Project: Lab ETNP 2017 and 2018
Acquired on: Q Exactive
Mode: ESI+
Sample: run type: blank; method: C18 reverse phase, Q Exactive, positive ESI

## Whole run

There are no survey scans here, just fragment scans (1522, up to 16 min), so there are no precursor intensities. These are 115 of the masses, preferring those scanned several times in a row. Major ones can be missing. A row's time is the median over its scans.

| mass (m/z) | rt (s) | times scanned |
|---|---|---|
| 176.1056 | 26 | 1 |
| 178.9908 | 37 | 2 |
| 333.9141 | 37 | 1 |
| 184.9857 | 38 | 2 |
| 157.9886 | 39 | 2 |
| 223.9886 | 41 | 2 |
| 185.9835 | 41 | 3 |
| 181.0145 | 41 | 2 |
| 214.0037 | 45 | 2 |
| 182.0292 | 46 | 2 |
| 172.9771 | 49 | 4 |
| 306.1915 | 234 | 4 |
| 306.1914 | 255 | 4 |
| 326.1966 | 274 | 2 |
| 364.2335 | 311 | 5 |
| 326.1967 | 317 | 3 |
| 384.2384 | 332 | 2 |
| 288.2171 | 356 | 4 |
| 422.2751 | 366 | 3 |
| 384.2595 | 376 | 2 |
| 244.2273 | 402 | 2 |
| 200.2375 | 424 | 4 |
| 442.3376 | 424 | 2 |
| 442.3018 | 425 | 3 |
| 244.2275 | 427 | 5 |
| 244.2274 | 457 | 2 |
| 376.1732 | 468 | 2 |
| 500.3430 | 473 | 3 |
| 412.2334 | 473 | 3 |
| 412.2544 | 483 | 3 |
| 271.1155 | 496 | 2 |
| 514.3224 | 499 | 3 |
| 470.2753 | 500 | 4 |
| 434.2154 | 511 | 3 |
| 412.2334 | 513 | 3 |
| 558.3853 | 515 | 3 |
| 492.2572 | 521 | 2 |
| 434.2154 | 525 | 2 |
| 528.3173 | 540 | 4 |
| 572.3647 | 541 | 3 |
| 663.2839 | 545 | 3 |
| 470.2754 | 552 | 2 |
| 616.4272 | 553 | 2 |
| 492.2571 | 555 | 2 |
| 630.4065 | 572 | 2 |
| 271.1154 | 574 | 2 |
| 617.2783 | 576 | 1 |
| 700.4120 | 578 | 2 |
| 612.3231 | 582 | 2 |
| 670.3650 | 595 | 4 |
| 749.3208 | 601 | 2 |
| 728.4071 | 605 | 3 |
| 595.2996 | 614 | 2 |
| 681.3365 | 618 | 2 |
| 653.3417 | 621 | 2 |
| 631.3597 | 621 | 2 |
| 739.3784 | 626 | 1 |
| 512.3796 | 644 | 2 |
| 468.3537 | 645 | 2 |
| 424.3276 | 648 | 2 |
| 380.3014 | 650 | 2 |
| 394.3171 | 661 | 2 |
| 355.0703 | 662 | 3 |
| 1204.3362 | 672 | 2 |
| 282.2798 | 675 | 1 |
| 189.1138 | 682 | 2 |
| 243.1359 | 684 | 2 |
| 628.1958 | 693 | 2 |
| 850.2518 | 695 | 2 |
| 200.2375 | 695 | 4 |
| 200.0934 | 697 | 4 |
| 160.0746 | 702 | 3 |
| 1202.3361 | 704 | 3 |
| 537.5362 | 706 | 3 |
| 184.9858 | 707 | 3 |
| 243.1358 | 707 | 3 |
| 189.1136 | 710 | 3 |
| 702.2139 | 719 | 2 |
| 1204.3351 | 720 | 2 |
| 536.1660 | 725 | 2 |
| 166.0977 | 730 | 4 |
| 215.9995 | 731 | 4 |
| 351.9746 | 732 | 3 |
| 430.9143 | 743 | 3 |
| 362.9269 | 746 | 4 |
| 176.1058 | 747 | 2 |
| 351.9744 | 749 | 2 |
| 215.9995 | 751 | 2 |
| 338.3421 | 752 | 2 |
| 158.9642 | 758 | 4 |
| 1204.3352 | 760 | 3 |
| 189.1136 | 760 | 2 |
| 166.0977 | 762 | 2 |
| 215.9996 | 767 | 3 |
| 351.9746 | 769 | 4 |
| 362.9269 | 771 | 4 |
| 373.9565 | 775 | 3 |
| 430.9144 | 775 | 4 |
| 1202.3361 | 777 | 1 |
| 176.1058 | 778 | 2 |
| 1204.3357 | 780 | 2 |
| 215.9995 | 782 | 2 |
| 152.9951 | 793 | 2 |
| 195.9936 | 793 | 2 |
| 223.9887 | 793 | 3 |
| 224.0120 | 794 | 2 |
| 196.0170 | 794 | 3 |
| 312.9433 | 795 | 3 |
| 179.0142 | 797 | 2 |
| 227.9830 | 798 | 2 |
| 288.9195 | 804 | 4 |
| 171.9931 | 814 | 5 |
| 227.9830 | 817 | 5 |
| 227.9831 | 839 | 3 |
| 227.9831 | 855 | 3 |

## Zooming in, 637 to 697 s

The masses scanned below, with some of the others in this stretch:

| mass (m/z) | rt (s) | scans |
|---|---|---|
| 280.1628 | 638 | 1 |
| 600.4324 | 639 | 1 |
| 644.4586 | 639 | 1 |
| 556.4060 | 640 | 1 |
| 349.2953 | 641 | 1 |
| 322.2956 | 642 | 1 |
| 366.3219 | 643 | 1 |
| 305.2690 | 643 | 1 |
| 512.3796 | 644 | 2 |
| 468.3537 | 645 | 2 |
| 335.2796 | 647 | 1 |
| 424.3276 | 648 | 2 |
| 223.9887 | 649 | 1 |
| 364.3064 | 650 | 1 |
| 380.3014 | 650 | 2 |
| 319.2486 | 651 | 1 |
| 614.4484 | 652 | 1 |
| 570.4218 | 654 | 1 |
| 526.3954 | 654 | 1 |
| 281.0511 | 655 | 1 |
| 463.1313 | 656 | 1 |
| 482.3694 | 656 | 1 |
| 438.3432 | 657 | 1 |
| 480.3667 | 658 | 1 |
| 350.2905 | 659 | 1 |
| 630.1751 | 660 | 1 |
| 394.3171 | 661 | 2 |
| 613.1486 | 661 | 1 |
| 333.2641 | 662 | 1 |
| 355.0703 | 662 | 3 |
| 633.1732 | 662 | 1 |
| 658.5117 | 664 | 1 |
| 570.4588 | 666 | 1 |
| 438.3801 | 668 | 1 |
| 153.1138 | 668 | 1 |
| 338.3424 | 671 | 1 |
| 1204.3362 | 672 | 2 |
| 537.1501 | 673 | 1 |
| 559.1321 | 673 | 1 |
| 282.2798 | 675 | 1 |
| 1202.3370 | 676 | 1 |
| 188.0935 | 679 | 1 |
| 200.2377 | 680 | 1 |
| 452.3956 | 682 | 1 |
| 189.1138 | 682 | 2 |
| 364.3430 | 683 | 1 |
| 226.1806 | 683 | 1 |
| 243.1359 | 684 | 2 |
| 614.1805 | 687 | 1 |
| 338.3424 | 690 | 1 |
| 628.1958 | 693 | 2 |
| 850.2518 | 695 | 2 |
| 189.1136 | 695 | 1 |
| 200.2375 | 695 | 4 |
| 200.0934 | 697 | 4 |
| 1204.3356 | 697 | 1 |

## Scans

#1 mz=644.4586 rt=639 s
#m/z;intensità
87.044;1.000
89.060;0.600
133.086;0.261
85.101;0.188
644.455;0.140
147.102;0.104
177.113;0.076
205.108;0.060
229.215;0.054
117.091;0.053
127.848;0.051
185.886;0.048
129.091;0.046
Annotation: C31H66NO12+; most likely C31H62O12 as [M+NH4]+. No structure assigned. Estimated probability 0.90. Likely class: Carboxylic acids and derivatives.
Peak formulas, by exact mass:
85.101 C6H13+
87.044 C4H7O2+
89.060 C4H9O2+
117.091 C6H13O2+
129.091 C7H13O2+
133.086 C6H13O3+
147.102 C7H15O3+
177.113 C8H17O4+
205.108 C9H17O5+
229.215 C14H29O2+
644.455 precursor
Structure candidates for C31H62O12 [M+NH4]+, most likely first:
CCCCCCCCCCOCCOCCOCCOCCOCCOCCOCCOCCOCCOCCC(=O)O (0.25)
CCCCCCCCCCOCCOCCOCCOCCOCCOCCOCCOCCOCCOCCOC=O (in silico) (0.04)
something else (0.71)

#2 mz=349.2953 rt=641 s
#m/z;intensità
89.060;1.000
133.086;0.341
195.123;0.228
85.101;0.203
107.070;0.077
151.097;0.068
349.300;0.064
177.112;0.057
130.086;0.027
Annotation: The ion is C19H41O5+. Estimated probability 1.00. Likely class: Organooxygen compounds.
Peak formulas, by exact mass:
85.101 C6H13+
107.070 C4H11O3+
151.097 C6H15O4+ loss of C13H26O
195.123 C8H19O5+ loss of C11H22

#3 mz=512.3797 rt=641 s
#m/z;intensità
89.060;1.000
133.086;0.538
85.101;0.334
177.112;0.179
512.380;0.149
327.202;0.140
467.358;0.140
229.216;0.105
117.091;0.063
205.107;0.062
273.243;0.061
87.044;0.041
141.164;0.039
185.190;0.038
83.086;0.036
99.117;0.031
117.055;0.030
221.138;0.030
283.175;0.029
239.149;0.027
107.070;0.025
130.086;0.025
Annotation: C25H54NO9+; most likely C25H50O9 as [M+NH4]+. No structure assigned. Estimated probability 0.81. Likely class: Carboxylic acids and derivatives. This scan alone may not settle the call.
Peak formulas, by exact mass:
85.101 C6H13+
87.044 C4H7O2+
89.060 C4H9O2+
117.091 C6H13O2+
133.086 C6H13O3+
177.112 C8H17O4+
205.107 C9H17O5+
229.216 C14H29O2+
273.243 C16H33O3+
327.202 C14H31O8+ loss of C11H23NO
467.358 C24H51O8+ loss of CH3NO
512.380 precursor

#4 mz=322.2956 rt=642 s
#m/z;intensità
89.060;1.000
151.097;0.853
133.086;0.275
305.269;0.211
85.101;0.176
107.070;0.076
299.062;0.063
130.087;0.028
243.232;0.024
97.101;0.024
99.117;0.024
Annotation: [M+NH4]+ of C17H36O4; a weak lead is 2-[2-(2-undecoxyethoxy)ethoxy]ethanol, CCCCCCCCCCCOCCOCCOCCO or something close to it. Estimated probability 0.69. Likely class: Organooxygen compounds.
Peak formulas, by exact mass:
85.101 C6H13+
107.070 C4H11O3+
151.097 C6H15O4+ loss of C11H25N
305.269 C17H37O4+ loss of NH3

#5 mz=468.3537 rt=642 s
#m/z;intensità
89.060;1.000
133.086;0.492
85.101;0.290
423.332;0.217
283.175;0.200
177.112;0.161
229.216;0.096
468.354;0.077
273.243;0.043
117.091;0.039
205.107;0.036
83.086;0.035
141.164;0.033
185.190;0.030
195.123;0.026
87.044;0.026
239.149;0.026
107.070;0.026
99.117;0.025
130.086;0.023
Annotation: C23H50NO8+; most likely C23H46O8 as [M+NH4]+. No structure assigned. This scan alone may not settle the call. Estimated probability 0.78.
Peak formulas, by exact mass:
85.101 C6H13+
89.060 C4H9O2+
133.086 C6H13O3+
177.112 C8H17O4+
229.216 C14H29O2+
273.243 C16H33O3+ loss of C7H17NO5
283.175 C12H27O7+ loss of C11H23NO
423.332 C22H47O7+ loss of CH3NO
468.354 precursor
Structure candidates for C23H46O8 [M+NH4]+, most likely first:
CCCCCCCCCCOCCOCCOCCOCCOCCOCC(=O)OC (0.12)
something else (0.88)

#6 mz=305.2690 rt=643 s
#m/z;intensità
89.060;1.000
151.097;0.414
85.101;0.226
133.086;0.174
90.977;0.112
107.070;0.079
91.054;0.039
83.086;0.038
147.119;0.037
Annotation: Elutes with scan 4, and the two masses fit one molecule, C17H36O4, as [M+NH4]+ there and [M+H]+ here. That would make the ion C17H37O4+.
Peak formulas, by exact mass:
85.101 C6H13+
107.070 C4H11O3+ loss of C13H26O
151.097 C6H15O4+ loss of C11H22

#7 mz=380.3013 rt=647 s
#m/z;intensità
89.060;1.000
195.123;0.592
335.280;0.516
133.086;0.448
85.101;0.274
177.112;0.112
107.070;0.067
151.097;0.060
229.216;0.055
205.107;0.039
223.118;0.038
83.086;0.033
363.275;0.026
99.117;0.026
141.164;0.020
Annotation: C19H42NO6+; most likely C19H38O6 as [M+NH4]+. No structure assigned. Estimated probability 0.98. Likely class: Carboxylic acids and derivatives.
Peak formulas, by exact mass:
85.101 C6H13+
89.060 C4H9O2+
107.070 C4H11O3+
133.086 C6H13O3+
151.097 C6H15O4+
177.112 C8H17O4+
195.123 C8H19O5+ loss of C11H23NO
229.216 C14H29O2+ loss of C5H13NO4
335.280 C18H39O5+ loss of CH3NO
Structure candidates for C19H38O6 [M+NH4]+, most likely first:
CCCCCCCCCCOCCOCCOCCOCCOC=O (in silico) (0.18)
something else (0.82)

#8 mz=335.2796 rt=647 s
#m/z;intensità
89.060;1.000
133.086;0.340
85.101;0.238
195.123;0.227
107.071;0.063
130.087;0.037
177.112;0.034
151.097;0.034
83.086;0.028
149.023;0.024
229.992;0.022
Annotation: The ion is C18H39O5+. Estimated probability 1.00. Likely class: Organooxygen compounds.
Peak formulas, by exact mass:
85.101 C6H13+
107.071 C4H11O3+
195.123 C8H19O5+ loss of C10H20

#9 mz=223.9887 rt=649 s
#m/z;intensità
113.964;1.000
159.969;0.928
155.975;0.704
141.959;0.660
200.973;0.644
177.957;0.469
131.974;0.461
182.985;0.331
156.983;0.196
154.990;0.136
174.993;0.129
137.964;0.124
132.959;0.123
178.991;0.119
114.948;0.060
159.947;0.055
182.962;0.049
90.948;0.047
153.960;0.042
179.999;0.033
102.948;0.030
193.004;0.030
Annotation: Likely inorganic or metal-containing ion. Estimated probability 0.80.

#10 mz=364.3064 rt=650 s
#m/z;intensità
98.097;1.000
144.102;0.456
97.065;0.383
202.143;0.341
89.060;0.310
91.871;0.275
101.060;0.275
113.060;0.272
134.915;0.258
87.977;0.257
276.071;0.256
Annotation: Tentative composition C19H42NO5+. Estimated probability 0.51.
Peak formulas, by exact mass:
97.065 C6H9O+
98.097 C6H12N+
101.060 C5H9O2+
113.060 C6H9O2+
144.102 C7H14NO2+

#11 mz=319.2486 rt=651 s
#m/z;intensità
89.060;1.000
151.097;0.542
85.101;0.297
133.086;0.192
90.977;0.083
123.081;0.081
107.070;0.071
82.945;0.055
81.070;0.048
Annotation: Tentative composition C17H35O5+. Another ion of the same compound would help confirm this. Estimated probability 0.79.
Peak formulas, by exact mass:
81.070 C6H9+
85.101 C6H13+
107.070 C4H11O3+
123.081 C8H11O+
151.097 C6H15O4+ loss of C11H20O

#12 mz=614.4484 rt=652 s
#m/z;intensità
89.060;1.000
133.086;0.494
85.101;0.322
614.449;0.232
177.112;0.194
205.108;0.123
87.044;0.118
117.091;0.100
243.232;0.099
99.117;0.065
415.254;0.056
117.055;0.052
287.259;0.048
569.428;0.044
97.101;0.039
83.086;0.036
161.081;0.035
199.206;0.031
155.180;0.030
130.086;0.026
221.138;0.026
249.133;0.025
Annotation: C30H64NO11+; most likely C30H60O11 as [M+NH4]+. No structure assigned. Estimated probability 0.94. Likely class: Carboxylic acids and derivatives.
Peak formulas, by exact mass:
85.101 C6H13+
87.044 C4H7O2+
89.060 C4H9O2+
99.117 C7H15+
117.055 C5H9O3+
117.091 C6H13O2+
133.086 C6H13O3+
177.112 C8H17O4+
205.108 C9H17O5+
243.232 C15H31O2+
287.259 C17H35O3+
415.254 C18H39O10+ loss of C12H25NO
569.428 C29H61O10+ loss of CH3NO
614.449 precursor
Structure candidates for C30H60O11 [M+NH4]+, most likely first:
CCCCCCCCCCCOCCOCCOCCOCCOCCOCCOCCOCCOCCC(=O)O (in silico) (0.11)
CCCCCCCCCCCC(=O)OCCOCCOCCOCCOCCOCCOCCOCCOCCO (0.06)
CCCCCCCCCCCOCCOCCOCCOCCOCCOCCOCCOCCOCC(=O)OC (in silico) (0.06)
something else (0.77)

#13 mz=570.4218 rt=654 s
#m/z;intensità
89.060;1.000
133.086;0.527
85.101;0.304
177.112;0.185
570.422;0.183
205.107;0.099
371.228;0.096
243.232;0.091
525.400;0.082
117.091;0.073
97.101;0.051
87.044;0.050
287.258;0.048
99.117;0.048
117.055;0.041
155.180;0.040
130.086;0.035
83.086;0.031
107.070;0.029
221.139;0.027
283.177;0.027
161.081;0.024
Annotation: C28H60NO10+; most likely C28H56O10 as [M+NH4]+. No structure assigned. Estimated probability 0.93. Likely class: Carboxylic acids and derivatives.
Peak formulas, by exact mass:
85.101 C6H13+
87.044 C4H7O2+
89.060 C4H9O2+
97.101 C7H13+
99.117 C7H15+
117.055 C5H9O3+
117.091 C6H13O2+
133.086 C6H13O3+
155.180 C11H23+
177.112 C8H17O4+
205.107 C9H17O5+
243.232 C15H31O2+
287.258 C17H35O3+
371.228 C16H35O9+ loss of C12H25NO
525.400 C27H57O9+ loss of CH3NO
570.422 precursor

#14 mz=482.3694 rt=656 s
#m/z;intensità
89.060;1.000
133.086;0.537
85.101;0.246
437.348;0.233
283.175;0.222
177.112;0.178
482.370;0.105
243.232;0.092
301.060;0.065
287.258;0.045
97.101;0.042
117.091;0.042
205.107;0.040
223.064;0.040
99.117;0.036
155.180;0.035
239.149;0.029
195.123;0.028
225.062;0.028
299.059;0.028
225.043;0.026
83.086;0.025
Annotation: C24H52NO8+; most likely C24H48O8 as [M+NH4]+. No structure assigned. Estimated probability 0.84. Likely class: Carboxylic acids and derivatives.
Peak formulas, by exact mass:
85.101 C6H13+
89.060 C4H9O2+
97.101 C7H13+
117.091 C6H13O2+
133.086 C6H13O3+
177.112 C8H17O4+
205.107 C9H17O5+
243.232 C15H31O2+
283.175 C12H27O7+ loss of C12H25NO
287.258 C17H35O3+ loss of C7H17NO5
437.348 C23H49O7+ loss of CH3NO
482.370 precursor

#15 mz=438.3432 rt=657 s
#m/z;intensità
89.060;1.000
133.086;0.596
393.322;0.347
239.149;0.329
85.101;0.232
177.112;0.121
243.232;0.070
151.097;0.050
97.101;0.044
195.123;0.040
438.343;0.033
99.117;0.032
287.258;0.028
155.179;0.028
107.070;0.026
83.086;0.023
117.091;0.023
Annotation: Tentative composition C22H48NO7+. Another ion of the same compound would help confirm this. Estimated probability 0.68.
Peak formulas, by exact mass:
85.101 C6H13+
89.060 C4H9O2+
97.101 C7H13+
133.086 C6H13O3+
151.097 C6H15O4+
177.112 C8H17O4+
239.149 C10H23O6+ loss of C12H25NO
243.232 C15H31O2+ loss of C7H17NO5
393.322 C21H45O6+ loss of CH3NO
438.343 precursor

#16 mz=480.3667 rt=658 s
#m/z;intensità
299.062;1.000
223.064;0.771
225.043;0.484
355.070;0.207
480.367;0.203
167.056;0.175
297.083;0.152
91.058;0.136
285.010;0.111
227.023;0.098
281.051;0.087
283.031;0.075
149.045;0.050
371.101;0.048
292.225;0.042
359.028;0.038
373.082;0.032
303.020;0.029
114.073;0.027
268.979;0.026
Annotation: Likely siloxane background ion. Estimated probability 0.95.

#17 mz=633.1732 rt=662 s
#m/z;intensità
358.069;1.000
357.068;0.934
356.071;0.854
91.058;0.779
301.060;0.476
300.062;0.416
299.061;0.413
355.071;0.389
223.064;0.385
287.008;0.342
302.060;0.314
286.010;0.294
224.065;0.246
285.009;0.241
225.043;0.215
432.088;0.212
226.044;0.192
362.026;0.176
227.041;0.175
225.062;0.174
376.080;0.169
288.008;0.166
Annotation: No confident match or formula.

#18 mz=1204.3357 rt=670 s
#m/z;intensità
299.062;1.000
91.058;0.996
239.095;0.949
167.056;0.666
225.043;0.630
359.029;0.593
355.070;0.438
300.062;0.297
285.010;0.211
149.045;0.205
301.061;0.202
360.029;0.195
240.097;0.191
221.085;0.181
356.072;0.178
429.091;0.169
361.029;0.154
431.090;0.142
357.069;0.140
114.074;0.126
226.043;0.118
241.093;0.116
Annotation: Likely siloxane background ion. Estimated probability 0.95.

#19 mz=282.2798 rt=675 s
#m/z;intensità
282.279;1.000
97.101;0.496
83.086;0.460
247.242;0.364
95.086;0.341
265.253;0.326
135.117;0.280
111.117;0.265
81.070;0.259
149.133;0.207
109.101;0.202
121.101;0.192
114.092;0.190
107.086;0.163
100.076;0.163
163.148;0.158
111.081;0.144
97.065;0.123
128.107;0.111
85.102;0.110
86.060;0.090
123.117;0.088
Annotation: Tentatively the lipid FA 18:1 amide (C18H35NO, [M+H]+). Estimated probability 0.52.
Peak formulas, by exact mass:
81.070 C6H9+
83.086 C6H11+ loss of C12H25NO
85.102 C6H13+ loss of C12H23NO
86.060 C4H8NO+ loss of C14H28
95.086 C7H11+ loss of C11H25NO
97.065 C6H9O+ loss of C12H27N
97.101 C7H13+ loss of C11H23NO
100.076 C5H10NO+ loss of C13H26
107.086 C8H11+
109.101 C8H13+ loss of C10H23NO
111.081 C7H11O+ loss of C11H25N
111.117 C8H15+ loss of C10H21NO
114.092 C6H12NO+ loss of C12H24
121.101 C9H13+
123.117 C9H15+ loss of C9H21NO
128.107 C7H14NO+ loss of C11H22
135.117 C10H15+
149.133 C11H17+
247.242 C18H31+ loss of H2O + NH3
265.253 C18H33O+ loss of NH3
282.279 precursor

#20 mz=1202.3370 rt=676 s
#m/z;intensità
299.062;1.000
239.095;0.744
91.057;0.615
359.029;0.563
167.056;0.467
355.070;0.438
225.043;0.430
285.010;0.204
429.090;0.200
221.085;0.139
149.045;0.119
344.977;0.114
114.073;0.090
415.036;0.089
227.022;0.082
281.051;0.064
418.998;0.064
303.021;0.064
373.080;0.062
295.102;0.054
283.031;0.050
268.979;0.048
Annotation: Likely siloxane background ion. Estimated probability 0.95.

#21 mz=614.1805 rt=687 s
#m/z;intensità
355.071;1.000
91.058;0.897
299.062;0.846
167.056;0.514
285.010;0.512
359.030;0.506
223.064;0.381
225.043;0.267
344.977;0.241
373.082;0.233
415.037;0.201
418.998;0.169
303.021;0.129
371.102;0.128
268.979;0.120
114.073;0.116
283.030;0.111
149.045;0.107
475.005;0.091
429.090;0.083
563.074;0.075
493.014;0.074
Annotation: Likely siloxane background ion. Estimated probability 0.95.

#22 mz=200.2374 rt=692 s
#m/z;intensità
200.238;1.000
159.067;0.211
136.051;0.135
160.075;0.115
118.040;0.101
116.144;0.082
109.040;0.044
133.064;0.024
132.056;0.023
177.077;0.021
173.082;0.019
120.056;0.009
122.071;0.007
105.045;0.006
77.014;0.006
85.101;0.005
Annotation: Tentative composition C13H30N+.

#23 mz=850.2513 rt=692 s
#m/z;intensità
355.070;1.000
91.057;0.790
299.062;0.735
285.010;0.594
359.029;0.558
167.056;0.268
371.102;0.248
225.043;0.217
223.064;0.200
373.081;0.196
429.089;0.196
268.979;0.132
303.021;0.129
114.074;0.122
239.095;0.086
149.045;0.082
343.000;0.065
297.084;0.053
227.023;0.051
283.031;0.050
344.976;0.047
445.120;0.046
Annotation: Likely siloxane background ion. Estimated probability 0.95.

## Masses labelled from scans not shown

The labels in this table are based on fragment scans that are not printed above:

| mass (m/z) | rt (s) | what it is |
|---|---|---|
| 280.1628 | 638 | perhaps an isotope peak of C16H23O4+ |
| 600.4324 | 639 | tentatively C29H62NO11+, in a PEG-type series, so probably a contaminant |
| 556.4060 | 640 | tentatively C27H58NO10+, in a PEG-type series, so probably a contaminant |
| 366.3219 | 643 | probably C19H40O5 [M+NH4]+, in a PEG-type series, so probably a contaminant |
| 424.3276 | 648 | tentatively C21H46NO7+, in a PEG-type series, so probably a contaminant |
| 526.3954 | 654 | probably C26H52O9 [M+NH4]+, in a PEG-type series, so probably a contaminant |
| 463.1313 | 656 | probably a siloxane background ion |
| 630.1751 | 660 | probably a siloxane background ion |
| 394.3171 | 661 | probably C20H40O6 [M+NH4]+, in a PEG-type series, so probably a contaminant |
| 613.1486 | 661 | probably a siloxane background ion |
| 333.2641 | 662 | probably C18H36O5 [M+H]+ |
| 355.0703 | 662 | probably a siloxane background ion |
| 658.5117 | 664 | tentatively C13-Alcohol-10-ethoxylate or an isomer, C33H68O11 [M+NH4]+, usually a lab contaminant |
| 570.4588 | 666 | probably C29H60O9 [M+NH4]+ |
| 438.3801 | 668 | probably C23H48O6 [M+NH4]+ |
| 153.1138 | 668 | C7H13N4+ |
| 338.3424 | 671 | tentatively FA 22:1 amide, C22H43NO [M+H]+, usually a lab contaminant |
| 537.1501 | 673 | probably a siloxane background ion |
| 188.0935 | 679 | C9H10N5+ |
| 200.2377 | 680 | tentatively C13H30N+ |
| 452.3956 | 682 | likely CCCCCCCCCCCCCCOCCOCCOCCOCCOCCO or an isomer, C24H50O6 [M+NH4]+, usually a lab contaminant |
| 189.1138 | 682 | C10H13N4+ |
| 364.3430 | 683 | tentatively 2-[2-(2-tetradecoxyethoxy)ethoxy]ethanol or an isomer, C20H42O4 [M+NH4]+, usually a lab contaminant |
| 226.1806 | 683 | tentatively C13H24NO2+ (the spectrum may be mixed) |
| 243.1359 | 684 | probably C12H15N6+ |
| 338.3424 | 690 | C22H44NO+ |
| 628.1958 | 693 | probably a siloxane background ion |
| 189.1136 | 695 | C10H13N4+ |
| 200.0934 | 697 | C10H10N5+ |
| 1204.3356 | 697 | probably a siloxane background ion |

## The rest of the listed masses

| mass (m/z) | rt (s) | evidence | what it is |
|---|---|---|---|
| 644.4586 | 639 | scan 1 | probably C31H62O12 [M+NH4]+, in a PEG-type series, so probably a contaminant |
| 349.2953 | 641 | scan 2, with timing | probably [M+H]+ of the molecule that gives 366.3219 (C19H40O5), in a PEG-type series, so probably a contaminant |
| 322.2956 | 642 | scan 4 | tentatively 2-[2-(2-undecoxyethoxy)ethoxy]ethanol or an isomer, C17H36O4 [M+NH4]+, usually a lab contaminant |
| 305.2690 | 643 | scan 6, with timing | probably [M+H]+ of the molecule that gives 322.2956 (tentatively 2-[2-(2-undecoxyethoxy)ethoxy]ethanol or an isomer), usually a lab contaminant |
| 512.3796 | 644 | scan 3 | probably C25H50O9 [M+NH4]+, in a PEG-type series, so probably a contaminant |
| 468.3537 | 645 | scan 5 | probably C23H46O8 [M+NH4]+, in a PEG-type series, so probably a contaminant |
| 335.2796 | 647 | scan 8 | C18H39O5+ |
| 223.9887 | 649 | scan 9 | probably an inorganic or metal-containing ion |
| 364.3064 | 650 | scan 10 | tentatively C19H42NO5+ |
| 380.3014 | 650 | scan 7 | probably C19H38O6 [M+NH4]+, in a PEG-type series, so probably a contaminant |
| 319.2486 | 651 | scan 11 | tentatively C17H35O5+ |
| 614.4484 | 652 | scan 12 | probably C30H60O11 [M+NH4]+, in a PEG-type series, so probably a contaminant |
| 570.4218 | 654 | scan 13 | probably C28H56O10 [M+NH4]+, in a PEG-type series, so probably a contaminant |
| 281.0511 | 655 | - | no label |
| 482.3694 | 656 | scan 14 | probably C24H48O8 [M+NH4]+, in a PEG-type series, so probably a contaminant |
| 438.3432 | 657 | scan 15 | tentatively C22H48NO7+, in a PEG-type series, so probably a contaminant |
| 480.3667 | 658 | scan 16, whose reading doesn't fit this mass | no label |
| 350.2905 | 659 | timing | probably [M+NH4]+ of the molecule that gives 333.2641 (C18H36O5) |
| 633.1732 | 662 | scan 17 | no label |
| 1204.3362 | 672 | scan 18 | probably a siloxane background ion |
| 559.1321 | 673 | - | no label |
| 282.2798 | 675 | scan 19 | tentatively FA 18:1 amide, C18H35NO [M+H]+, usually a lab contaminant |
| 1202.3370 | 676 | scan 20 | probably a siloxane background ion |
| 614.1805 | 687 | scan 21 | probably a siloxane background ion |
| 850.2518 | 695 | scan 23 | probably a siloxane background ion |
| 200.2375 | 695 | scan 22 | tentatively C13H30N+ |

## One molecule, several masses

- At 642 s, 2 masses probably come from one molecule, tentatively 2-[2-(2-undecoxyethoxy)ethoxy]ethanol or an isomer (C17H36O4), usually a lab contaminant: 322.2956 [M+NH4]+ and 305.2690 [M+H]+.
- At 643 s, 2 masses probably come from one molecule, C19H40O5, in a PEG-type series, so probably a contaminant: 366.3219 [M+NH4]+ and 349.2953 [M+H]+.
- At 662 s, 2 masses probably come from one molecule, C18H36O5: 333.2641 [M+H]+ and 350.2905 [M+NH4]+.